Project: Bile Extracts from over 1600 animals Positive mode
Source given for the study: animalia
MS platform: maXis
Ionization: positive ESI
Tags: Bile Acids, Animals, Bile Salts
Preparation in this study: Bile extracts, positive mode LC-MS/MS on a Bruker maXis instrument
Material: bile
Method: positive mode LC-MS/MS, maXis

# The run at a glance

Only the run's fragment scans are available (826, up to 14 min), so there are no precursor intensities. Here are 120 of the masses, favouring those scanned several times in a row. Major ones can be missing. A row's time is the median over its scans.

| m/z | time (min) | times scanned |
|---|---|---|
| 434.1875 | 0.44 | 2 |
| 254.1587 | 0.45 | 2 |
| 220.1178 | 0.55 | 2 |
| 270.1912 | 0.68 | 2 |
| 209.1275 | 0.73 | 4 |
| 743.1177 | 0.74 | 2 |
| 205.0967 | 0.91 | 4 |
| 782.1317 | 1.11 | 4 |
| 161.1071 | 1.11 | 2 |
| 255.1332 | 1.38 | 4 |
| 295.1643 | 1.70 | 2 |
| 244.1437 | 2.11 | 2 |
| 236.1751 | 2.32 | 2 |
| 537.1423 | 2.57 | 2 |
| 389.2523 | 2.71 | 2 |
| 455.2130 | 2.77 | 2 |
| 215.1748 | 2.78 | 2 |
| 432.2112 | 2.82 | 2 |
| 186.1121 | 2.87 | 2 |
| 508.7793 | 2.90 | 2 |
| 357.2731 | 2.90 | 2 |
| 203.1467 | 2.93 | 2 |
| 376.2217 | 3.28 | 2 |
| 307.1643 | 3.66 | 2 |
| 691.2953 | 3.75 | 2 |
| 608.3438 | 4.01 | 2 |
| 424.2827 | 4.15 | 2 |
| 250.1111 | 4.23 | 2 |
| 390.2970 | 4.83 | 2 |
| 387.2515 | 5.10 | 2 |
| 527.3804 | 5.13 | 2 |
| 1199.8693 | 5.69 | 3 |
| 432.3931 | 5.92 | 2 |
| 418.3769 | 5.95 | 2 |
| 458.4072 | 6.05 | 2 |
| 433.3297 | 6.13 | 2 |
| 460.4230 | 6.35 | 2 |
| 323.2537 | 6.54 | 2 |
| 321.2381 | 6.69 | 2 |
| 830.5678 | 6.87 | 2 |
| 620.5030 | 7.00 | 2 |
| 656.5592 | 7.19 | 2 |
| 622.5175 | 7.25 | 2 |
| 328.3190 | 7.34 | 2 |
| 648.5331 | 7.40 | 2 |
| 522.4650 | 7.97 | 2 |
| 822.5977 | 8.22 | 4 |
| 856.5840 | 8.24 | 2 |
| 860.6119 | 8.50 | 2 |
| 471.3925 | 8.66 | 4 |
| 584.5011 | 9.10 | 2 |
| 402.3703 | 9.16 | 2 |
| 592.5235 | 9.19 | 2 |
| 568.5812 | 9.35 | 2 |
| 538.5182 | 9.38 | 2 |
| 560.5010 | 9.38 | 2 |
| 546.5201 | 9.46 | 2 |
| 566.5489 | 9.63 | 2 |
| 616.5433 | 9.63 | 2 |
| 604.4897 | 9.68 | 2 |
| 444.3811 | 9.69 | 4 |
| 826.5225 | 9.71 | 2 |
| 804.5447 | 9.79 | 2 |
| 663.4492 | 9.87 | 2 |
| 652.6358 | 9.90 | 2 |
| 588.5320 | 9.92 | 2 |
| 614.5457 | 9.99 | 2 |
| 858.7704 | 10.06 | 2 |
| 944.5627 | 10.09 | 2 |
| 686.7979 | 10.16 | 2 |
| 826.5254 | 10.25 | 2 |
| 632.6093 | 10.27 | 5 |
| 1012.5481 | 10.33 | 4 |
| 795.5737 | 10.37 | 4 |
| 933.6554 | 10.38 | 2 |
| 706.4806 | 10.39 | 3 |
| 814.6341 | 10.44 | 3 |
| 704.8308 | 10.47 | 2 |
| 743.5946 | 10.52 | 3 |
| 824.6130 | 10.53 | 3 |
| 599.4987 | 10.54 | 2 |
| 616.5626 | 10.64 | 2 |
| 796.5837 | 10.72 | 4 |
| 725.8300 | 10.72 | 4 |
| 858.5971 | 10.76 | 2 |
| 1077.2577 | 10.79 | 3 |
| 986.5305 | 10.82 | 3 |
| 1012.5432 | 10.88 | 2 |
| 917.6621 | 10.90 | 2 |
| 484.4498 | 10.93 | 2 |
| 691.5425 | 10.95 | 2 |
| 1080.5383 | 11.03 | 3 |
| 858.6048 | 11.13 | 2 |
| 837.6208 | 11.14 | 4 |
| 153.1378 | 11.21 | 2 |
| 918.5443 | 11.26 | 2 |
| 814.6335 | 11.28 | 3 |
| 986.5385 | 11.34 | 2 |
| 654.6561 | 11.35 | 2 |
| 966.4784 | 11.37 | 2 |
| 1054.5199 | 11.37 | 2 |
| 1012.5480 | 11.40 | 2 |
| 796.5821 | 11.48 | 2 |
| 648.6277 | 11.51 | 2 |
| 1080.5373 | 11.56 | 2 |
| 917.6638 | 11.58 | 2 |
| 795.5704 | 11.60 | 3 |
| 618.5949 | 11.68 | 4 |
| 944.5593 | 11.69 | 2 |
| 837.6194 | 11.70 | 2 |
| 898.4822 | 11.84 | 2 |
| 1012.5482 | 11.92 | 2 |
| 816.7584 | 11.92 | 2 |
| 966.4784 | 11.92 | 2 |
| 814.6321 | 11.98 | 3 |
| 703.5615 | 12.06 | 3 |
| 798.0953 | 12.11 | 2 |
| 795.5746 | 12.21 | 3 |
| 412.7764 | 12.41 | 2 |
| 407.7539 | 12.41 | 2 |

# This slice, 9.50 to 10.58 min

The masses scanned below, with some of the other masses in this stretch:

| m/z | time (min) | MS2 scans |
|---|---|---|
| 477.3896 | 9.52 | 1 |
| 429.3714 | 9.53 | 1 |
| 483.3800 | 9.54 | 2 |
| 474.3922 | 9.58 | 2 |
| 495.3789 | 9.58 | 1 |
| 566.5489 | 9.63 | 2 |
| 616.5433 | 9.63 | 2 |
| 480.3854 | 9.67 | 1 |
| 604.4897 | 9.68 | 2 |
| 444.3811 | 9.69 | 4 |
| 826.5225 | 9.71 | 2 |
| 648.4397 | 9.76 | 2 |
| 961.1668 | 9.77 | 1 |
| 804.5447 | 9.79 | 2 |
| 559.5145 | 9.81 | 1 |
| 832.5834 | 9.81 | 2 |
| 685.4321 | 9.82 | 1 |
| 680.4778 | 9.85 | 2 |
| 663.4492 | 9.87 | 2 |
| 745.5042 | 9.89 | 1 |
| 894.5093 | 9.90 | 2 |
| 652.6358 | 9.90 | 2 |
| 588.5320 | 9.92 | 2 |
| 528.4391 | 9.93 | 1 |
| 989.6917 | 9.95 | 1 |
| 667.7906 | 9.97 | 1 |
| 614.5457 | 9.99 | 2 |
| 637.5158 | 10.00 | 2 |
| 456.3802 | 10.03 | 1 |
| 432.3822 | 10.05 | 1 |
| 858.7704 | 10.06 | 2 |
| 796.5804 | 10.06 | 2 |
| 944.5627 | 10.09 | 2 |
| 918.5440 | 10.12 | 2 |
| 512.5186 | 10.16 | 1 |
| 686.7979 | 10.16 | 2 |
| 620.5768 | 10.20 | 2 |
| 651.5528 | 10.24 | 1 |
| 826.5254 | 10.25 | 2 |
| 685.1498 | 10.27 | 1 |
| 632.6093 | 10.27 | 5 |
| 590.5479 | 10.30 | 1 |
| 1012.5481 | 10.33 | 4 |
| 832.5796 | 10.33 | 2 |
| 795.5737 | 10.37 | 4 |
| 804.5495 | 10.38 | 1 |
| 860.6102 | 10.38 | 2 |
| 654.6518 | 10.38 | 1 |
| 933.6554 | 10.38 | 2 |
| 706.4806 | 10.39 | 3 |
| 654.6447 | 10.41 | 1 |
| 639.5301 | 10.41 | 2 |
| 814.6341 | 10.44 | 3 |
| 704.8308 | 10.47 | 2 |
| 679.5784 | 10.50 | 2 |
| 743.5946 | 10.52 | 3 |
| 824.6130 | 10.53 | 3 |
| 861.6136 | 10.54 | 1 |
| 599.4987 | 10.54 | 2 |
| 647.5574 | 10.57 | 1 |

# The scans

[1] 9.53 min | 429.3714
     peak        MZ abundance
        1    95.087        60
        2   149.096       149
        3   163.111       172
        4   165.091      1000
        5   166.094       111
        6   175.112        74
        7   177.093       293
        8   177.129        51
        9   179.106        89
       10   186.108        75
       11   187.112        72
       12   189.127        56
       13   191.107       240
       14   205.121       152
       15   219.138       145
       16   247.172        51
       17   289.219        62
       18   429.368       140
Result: The ion is C29H49O2+. Confidence 0.99. Likely class: Prenol lipids.
Chance of each structure: Cc1c(C)c2c(c(C)c1O)C=CC(C)(CCCC(C)CCCC(C)CCCC(C)C)O2 as [M+H]+ 0.12; Tocopherylquinone, CC1=C(C)C(=O)C(CCC(C)(O)CCCC(C)CCCC(C)CCCC(C)C)=C(C)C1=O as [M+H-H2O]+ 0.09; Cc1c(C)c2c(c(C)c1O)CCC(C)(CCCC(C)CCCC(C)CCCC(C)(C)O)O2 as [M+H-H2O]+ 0.04; 13-hydroxy-alpha-tocopherol, Cc1c(C)c2c(c(C)c1O)CCC(C)(CCCC(C)CCCC(C)CCCC(C)CO)O2 as [M+H-H2O]+ 0.03; not listed 0.72
Peaks: 149.096 C10H13O+; 163.111 C11H15O+; 165.091 C10H13O2+; 175.112 C12H15O+; 177.129 C12H17O+; 179.106 C11H15O2+; 187.112 C13H15O+; 189.127 C13H17O+; 191.107 C12H15O2+; 205.121 C13H17O2+; 219.138 C14H19O2+; 429.368 C29H49O2+ precursor

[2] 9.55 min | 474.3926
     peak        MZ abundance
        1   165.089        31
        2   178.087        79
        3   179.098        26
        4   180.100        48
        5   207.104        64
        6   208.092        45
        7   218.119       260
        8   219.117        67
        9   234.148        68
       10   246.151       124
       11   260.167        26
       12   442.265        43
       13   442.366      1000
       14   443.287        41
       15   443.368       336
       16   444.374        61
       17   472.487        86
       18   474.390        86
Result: C30H52NO3+; most likely C30H51NO3 as [M+H]+. No structure assigned. Confidence 0.75.
Peaks: 178.087 C10H12NO2+; 180.100 C10H14NO2+; 218.119 C13H16NO2+; 219.117 C17H15+; 234.148 C14H20NO2+; 246.151 C15H20NO2+; 442.366 C29H48NO2+; 474.390 C30H52NO3+ precursor

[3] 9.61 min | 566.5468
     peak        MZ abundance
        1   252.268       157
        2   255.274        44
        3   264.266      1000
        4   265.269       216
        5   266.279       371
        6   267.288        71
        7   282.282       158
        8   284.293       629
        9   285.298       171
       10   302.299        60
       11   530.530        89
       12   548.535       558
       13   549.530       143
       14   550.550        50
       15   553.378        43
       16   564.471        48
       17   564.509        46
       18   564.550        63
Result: [M+H]+ of Cer 18:1;O2/18:0, C36H71NO3 (rule-based lipid annotation).
Peaks: 252.268 C17H34N+; 264.266 C18H34N+; 284.293 C18H38NO+; 530.530 C36H68NO+; 548.535 C36H70NO2+

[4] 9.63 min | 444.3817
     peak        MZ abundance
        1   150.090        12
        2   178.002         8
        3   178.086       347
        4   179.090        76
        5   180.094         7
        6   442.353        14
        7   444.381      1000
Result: Tentative composition C29H50NO2+. This scan alone may not settle the call. Confidence 0.71.
Chance of each structure for C29H49NO2 [M+H]+: Cc1c(C)c2c(c(C)c1N=O)CCC(C)(CCCC(C)CCCC(C)CCCC(C)C)O2 0.30; not listed 0.70
Peaks: 178.086 C10H12NO2+; 444.381 C29H50NO2+ precursor

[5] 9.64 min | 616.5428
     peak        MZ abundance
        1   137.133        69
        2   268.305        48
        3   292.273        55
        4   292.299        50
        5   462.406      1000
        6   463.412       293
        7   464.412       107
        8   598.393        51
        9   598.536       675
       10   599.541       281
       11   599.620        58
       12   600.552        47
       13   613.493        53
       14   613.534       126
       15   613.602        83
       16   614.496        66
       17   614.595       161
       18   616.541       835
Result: Mass differences fit H2O to 598.536. Fragments with one fitting formula: 137.133 C10H17+. Formula: undetermined. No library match.

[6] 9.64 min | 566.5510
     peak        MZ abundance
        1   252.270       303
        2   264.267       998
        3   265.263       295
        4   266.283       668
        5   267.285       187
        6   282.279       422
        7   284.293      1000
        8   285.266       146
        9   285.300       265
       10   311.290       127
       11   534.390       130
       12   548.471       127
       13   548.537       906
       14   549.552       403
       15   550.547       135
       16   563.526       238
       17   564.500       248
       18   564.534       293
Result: The fragments point to ceramide: Cer 18:1;O2/18:0, C36H71NO3, [M+H]+.
Peaks: 252.270 C17H34N+; 264.267 C18H34N+; 266.283 C18H36N+; 282.279 C18H36NO+; 284.293 C18H38NO+; 548.537 C36H70NO2+

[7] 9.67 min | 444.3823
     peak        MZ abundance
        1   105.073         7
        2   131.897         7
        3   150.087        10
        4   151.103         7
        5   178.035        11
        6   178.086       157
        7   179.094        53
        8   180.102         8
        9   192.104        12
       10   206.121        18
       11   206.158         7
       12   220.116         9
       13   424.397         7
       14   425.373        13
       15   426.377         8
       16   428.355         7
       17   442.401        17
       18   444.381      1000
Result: C29H50NO2+; most likely C29H49NO2 as [M+H]+. No structure assigned. Confidence 0.73.
Chance of each structure for C29H49NO2 [M+H]+: Cc1c(C)c2c(c(C)c1N=O)CCC(C)(CCCC(C)CCCC(C)CCCC(C)C)O2 0.48; not listed 0.52
Peaks: 178.086 C10H12NO2+; 180.102 C10H14NO2+; 428.355 C28H46NO2+; 444.381 C29H50NO2+ precursor

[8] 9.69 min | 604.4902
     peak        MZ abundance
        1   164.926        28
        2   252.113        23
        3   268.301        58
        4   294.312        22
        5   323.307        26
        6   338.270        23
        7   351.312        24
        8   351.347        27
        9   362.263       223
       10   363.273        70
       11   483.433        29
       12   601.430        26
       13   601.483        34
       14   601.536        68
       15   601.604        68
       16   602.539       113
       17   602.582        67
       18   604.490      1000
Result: Tentative composition C37H66NO5+.

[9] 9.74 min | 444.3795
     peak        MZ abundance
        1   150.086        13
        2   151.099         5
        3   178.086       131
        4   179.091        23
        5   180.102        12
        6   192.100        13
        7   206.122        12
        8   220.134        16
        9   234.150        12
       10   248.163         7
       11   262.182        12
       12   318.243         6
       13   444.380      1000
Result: Tentative composition C29H50NO2+. This scan alone may not settle the call. Confidence 0.67.
Chance of each structure for C29H49NO2 [M+H]+: Cc1c(C)c2c(c(C)c1N=O)CCC(C)(CCCC(C)CCCC(C)CCCC(C)C)O2 0.30; not listed 0.70
Peaks: 178.086 C10H12NO2+; 180.102 C10H14NO2+; 192.100 C11H14NO2+; 220.134 C13H18NO2+; 234.150 C14H20NO2+; 248.163 C15H22NO2+; 262.182 C16H24NO2+; 318.243 C20H32NO2+; 444.380 C29H50NO2+ precursor

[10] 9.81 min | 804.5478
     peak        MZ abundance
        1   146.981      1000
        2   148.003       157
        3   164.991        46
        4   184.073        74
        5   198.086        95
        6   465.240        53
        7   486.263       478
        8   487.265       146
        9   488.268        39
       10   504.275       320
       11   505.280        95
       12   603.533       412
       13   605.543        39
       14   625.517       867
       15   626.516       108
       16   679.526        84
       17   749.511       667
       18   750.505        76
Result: Tentative composition C44H80NNaO8P+. Confidence 0.68. Likely class: Glycerophospholipids.
Peaks: 146.981 C2H5NaO4P+; 164.991 C2H7NaO5P+; 486.263 C24H41NO7P+; 504.275 C24H43NO8P+

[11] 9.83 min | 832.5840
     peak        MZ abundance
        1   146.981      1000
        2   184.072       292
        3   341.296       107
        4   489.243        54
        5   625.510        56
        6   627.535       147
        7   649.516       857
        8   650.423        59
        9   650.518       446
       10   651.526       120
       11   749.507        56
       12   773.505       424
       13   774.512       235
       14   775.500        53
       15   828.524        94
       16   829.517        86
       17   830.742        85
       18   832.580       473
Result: Tentative composition C46H84NNaO8P+. Confidence 0.77. Likely class: Glycerophospholipids.
Peaks: 146.981 C2H5NaO4P+; 650.423 C36H61NO7P+; 773.505 C43H75NaO8P+; 832.580 C46H84NNaO8P+ precursor

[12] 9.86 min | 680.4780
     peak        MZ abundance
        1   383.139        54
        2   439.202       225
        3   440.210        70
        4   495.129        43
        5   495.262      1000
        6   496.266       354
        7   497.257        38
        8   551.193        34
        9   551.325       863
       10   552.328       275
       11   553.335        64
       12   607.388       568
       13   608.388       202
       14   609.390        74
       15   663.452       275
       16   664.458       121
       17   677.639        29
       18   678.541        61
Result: Tentative composition C42H67NO4P+. Confidence 0.86. Likely class: Organic phosphoric acids and derivatives.
Peaks: 383.139 C22H24O4P+; 439.202 C26H32O4P+; 495.262 C30H40O4P+; 551.325 C34H48O4P+; 607.388 C38H56O4P+; 608.388 C37H55NO4P+; 663.452 C42H64O4P+

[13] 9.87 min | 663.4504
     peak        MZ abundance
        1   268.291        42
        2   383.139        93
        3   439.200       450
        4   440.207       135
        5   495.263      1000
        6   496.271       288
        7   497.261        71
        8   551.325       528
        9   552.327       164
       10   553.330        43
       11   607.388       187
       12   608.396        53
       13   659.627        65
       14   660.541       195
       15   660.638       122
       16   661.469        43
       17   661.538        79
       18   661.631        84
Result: Formula C42H63O4P, ion [M+H]+. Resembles Tris(2,4-di-tert-butylphenyl)phosphate (CC(C)(C)c1ccc(OP(=O)(Oc2ccc(C(C)(C)C)cc2C(C)(C)C)Oc2ccc(C(C)(C)C)cc2C(C)(C)C)c(C(C)(C)C)c1) but not peak for peak; possibly an isomer. Belongs to Organic phosphoric acids and derivatives.
Peaks: 383.139 C22H24O4P+; 439.200 C26H32O4P+; 495.263 C30H40O4P+; 551.325 C34H48O4P+; 607.388 C38H56O4P+

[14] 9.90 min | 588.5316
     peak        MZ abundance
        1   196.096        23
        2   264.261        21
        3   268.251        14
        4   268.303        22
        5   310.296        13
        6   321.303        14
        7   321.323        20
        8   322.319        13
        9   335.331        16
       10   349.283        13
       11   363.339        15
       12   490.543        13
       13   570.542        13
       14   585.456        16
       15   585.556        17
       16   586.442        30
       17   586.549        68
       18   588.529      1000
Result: Tentative composition C38H70NO3+. This scan alone may not settle the call.

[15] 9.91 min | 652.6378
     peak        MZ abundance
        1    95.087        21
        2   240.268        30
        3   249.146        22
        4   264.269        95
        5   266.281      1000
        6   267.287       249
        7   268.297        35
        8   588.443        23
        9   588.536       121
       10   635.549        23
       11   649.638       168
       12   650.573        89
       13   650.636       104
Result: Ranked ion formulas (unconfirmed): C45H82NO+ 0.30. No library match.

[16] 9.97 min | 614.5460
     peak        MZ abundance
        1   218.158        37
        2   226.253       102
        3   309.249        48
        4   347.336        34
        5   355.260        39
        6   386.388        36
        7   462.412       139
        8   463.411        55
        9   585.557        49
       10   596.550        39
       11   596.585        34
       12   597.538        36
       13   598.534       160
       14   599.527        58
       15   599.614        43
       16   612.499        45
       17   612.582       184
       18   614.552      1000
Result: The ion is C38H73NNaO3+. This ion alone may not settle the call.

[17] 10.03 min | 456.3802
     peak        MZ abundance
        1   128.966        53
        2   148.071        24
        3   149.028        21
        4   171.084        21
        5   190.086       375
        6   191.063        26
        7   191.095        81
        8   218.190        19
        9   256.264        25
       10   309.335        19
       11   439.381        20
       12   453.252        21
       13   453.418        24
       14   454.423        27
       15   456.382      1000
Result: Ranked ion formulas (unconfirmed): C30H50NO2+ 0.44. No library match.

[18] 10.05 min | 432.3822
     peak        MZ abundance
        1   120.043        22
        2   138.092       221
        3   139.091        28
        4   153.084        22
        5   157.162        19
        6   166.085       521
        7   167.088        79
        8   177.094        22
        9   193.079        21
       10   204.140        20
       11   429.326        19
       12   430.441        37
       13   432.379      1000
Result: The ion is C28H50NO2+. Confidence 0.95.
Peaks: 120.043 C7H6NO+; 138.092 C8H12NO+; 166.085 C9H12NO2+; 432.379 C28H50NO2+ precursor

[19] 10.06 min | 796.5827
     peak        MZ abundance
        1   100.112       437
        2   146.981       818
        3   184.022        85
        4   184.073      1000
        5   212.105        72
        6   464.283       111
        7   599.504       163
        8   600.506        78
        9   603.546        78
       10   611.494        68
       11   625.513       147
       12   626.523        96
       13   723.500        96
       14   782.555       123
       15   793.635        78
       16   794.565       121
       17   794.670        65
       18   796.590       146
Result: Tentative composition C45H83NO8P+.
Peaks: 100.112 C6H14N+; 184.022 C7H6NO5+; 184.073 C5H15NO4P+; 599.504 C39H67O4+; 723.500 C41H72O8P+; 796.590 C45H83NO8P+ precursor

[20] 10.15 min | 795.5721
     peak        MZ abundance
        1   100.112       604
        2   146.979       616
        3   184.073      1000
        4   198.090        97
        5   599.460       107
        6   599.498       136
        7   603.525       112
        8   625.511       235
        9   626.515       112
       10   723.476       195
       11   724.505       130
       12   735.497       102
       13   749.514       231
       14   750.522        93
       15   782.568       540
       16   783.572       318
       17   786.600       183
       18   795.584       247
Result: Tentative composition C45H81NO8P+.

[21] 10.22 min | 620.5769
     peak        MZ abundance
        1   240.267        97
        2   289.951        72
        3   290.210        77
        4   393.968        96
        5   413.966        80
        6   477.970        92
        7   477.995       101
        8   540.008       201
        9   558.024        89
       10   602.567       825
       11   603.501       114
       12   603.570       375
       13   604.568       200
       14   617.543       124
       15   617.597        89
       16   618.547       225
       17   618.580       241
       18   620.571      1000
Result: Mass differences fit H2O to 602.567. Ranked ion formulas (unconfirmed): C43H74NO+ 0.16; C36H79NO4P+ 0.10. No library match.

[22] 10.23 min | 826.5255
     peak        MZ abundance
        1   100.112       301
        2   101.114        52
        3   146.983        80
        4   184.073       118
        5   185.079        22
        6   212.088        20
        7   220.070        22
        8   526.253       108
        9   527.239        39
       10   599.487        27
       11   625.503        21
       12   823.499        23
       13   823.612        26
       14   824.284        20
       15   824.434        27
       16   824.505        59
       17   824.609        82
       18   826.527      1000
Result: Tentatively the lipid PC 38:7 (C46H78NO8P, [M+Na]+). This ion alone may not settle the call. Confidence 0.64.
Peaks: 100.112 C6H14N+; 212.088 C8H15NNaO4+; 220.070 C6H16NNaO4P+; 826.527 C46H78NNaO8P+ precursor

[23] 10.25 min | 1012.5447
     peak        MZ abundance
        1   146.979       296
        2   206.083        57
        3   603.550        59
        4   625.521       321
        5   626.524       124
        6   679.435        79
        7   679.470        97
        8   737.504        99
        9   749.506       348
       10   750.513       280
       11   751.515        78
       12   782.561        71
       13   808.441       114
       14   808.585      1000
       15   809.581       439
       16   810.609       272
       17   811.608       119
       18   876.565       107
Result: C53H84NNaO14P+; most likely C53H84NO14P as [M+Na]+. No structure assigned. This scan alone may not settle the call. Confidence 0.82.
Chance of each structure for C53H84NO14P [M+Na]+: Ridaforolimus, COC1CC2CCC(C)C(O)(O2)C(=O)C(=O)N2CCCCC2C(=O)OC(C(C)CC2CCC(OP(C)(C)=O)C(OC)C2)CC(=O)C(C)C=C(C)C(O)C(OC)C(=O)C(C)CC(C)C=CC=CC=C1C 0.38; COC1CC2CCC(C)C(O)(O2)C(=O)C(=O)N2CCCCC2C(=O)OC(C(C)CC2CCC(OP(C)(C)=O)C(OC)C2)CC(=O)C(C)=CC(C)C(O)C(OC)C(=O)C(C)CC(C)C=CC=CC=C1C 0.06; COC1CC2CCC(C)C(O)(O2)C(=O)C(=O)N2CCCCC2C(=O)OC(CCCC2CCC(OP(C)(C)=O)C(OC)C2)CC(=O)C(C)C=C(C)C(O)C(OC)C(=O)C(C)CC(C)C=CC=CC=C1C 0.04; COC1CC2CCC(C)C(O)(O2)C(=O)C(=O)N2CCCCC2C(=O)OC(C(C)CCOC2CCC(OP(C)(C)=O)CC2)CC(=O)C(C)C=C(C)C(O)C(OC)C(=O)C(C)CC(C)C=CC=CC=C1C 0.04; COC1CC2CCC(C)C(O)(O2)C(=O)C(=O)N2CCCCC2C(=O)OC(C(C)CC2CCC(OC)C(OP(C)(C)=O)C2)CC(=O)C(C)C=C(C)C(O)C(OC)C(=O)C(C)CC(C)C=CC=CC=C1C 0.03; not listed 0.45

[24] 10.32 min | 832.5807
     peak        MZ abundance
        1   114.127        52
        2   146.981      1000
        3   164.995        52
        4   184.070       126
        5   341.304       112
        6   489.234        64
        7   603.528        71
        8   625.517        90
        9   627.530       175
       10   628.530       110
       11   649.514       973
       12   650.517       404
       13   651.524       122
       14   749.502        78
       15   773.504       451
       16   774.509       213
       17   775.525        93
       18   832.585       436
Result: Tentative composition C46H84NNaO8P+. Confidence 0.61. Likely class: Glycerophospholipids.
Peaks: 114.127 C7H16N+; 146.981 C2H5NaO4P+; 341.304 C21H41O3+; 489.234 C25H39NaO6P+; 749.502 C41H75NaO8P+; 773.504 C43H75NaO8P+; 775.525 C43H77NaO8P+; 832.585 C46H84NNaO8P+ precursor

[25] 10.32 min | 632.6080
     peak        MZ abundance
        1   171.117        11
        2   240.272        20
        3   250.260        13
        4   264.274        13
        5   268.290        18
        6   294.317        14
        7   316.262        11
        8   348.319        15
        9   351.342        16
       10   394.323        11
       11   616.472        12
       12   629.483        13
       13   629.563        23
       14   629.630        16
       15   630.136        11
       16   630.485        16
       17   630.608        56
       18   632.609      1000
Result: Fragments with one fitting formula: 171.117 C13H15+. Formula: undetermined. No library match.

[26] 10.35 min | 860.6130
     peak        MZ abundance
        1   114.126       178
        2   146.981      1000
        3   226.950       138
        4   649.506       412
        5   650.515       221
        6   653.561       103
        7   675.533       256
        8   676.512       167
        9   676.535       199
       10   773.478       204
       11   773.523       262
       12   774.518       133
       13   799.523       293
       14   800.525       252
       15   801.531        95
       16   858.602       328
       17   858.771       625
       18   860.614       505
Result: Fragments with one fitting formula: 114.126 C7H16N+. Formula: undetermined. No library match.

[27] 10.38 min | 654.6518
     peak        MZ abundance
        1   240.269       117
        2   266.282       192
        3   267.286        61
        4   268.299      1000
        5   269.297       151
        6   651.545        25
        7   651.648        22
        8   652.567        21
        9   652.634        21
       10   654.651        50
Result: Ranked ion formulas (unconfirmed): C45H84NO+ 0.73. Top candidate: [M+NH4]+ of C45H80O. Assuming C45H84NO+: assigned product ions: 268.299 C18H38N+, 266.282 C18H36N+, 240.269 C16H34N+. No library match.

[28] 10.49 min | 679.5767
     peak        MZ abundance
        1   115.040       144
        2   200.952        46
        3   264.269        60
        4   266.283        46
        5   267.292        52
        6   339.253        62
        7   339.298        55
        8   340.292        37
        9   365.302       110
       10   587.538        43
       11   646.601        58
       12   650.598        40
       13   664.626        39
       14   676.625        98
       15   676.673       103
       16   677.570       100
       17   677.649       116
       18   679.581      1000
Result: Formula: undetermined. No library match.

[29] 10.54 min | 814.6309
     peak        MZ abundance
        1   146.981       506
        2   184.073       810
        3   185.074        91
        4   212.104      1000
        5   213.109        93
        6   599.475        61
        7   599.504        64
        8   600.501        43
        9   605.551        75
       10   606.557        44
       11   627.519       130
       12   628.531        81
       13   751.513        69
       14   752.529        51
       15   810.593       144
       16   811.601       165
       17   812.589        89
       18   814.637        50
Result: Lipid PC 38:2 (C46H88NO8P, [M+H]+); chains and positions are not fixed. Confidence 0.90.
Peaks: 184.073 C5H15NO4P+; 212.104 C7H19NO4P+; 605.551 C39H73O4+; 606.557 C35H77NO4P+; 814.637 C46H89NO8P+ precursor

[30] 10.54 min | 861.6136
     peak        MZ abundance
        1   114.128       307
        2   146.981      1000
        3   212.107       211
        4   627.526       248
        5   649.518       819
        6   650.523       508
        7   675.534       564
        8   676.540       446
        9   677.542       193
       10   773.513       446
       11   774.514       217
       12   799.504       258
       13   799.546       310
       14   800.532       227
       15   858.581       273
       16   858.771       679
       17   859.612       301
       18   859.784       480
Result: Fragments with one fitting formula: 114.128 C7H16N+. Formula: undetermined. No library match.

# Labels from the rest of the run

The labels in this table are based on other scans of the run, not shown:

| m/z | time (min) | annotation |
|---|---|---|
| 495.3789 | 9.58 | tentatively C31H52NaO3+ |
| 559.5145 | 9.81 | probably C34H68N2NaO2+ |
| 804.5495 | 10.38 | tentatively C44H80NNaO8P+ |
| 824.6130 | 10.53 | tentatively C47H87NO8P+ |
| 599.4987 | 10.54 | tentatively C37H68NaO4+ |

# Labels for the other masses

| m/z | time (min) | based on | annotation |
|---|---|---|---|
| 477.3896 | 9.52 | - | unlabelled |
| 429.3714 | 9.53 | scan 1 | C29H49O2+ |
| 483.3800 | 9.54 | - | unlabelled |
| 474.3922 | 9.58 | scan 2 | probably C30H51NO3 [M+H]+ |
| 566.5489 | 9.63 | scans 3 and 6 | Cer 18:1;O2/18:0, C36H71NO3 [M+H]+ |
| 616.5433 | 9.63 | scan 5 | unlabelled |
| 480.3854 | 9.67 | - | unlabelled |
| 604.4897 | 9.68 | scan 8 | tentatively C37H66NO5+ |
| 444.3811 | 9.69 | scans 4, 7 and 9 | probably C29H49NO2 [M+H]+ |
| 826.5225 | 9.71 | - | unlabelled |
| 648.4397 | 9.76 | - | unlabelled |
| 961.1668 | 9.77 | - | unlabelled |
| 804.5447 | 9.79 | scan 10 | tentatively C44H80NNaO8P+ |
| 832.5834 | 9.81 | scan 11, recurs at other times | tentatively C46H84NNaO8P+ (perhaps background, or a peak's tail) |
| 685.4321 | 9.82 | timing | probably [M+Na]+ of the molecule that gives 663.4492 (tentatively Tris(2,4-di-tert-butylphenyl)phosphate or an isomer), usually a lab contaminant |
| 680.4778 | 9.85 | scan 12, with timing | probably [M+NH4]+ of the molecule that gives 663.4492 (tentatively Tris(2,4-di-tert-butylphenyl)phosphate or an isomer), usually a lab contaminant |
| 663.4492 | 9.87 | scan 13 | tentatively Tris(2,4-di-tert-butylphenyl)phosphate or an isomer, C42H63O4P [M+H]+, usually a lab contaminant |
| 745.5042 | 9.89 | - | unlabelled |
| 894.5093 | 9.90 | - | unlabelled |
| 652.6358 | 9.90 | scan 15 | unlabelled |
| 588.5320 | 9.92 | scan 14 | tentatively C38H70NO3+ |
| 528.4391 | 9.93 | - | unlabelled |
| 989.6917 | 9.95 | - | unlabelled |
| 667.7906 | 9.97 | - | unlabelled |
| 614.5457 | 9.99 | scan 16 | probably C38H73NNaO3+ |
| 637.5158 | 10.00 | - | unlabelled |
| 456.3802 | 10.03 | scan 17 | unlabelled |
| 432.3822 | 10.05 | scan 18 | C28H50NO2+ |
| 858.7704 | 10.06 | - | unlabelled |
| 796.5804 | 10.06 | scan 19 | tentatively C45H83NO8P+ |
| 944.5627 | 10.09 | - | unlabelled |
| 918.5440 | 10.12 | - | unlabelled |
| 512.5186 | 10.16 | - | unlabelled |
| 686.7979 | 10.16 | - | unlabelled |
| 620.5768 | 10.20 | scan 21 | unlabelled |
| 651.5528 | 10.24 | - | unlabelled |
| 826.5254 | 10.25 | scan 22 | tentatively PC 38:7, C46H78NO8P [M+Na]+ |
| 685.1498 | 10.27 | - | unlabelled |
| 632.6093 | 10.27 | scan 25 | unlabelled |
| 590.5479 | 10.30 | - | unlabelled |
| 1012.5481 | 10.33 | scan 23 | probably C53H84NO14P [M+Na]+ |
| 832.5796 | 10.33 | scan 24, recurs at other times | tentatively C46H84NNaO8P+ (perhaps background, or a peak's tail) |
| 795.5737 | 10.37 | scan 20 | perhaps an isotope peak of C45H81NO8P+ |
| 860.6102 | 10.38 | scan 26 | unlabelled |
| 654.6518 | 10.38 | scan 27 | unlabelled |
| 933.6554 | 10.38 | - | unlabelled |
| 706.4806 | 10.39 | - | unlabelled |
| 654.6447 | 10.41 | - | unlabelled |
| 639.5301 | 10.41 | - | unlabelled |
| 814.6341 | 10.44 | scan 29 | PC 38:2, C46H88NO8P [M+H]+ |
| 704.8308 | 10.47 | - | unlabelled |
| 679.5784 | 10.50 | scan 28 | unlabelled |
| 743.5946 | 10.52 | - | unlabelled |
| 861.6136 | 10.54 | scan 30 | unlabelled |
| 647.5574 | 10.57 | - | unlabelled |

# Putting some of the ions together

- At 9.87 min, 3 masses probably come from one molecule, tentatively Tris(2,4-di-tert-butylphenyl)phosphate or an isomer (C42H63O4P), usually a lab contaminant: 663.4492 [M+H]+, 685.4321 [M+Na]+ and 680.4778 [M+NH4]+.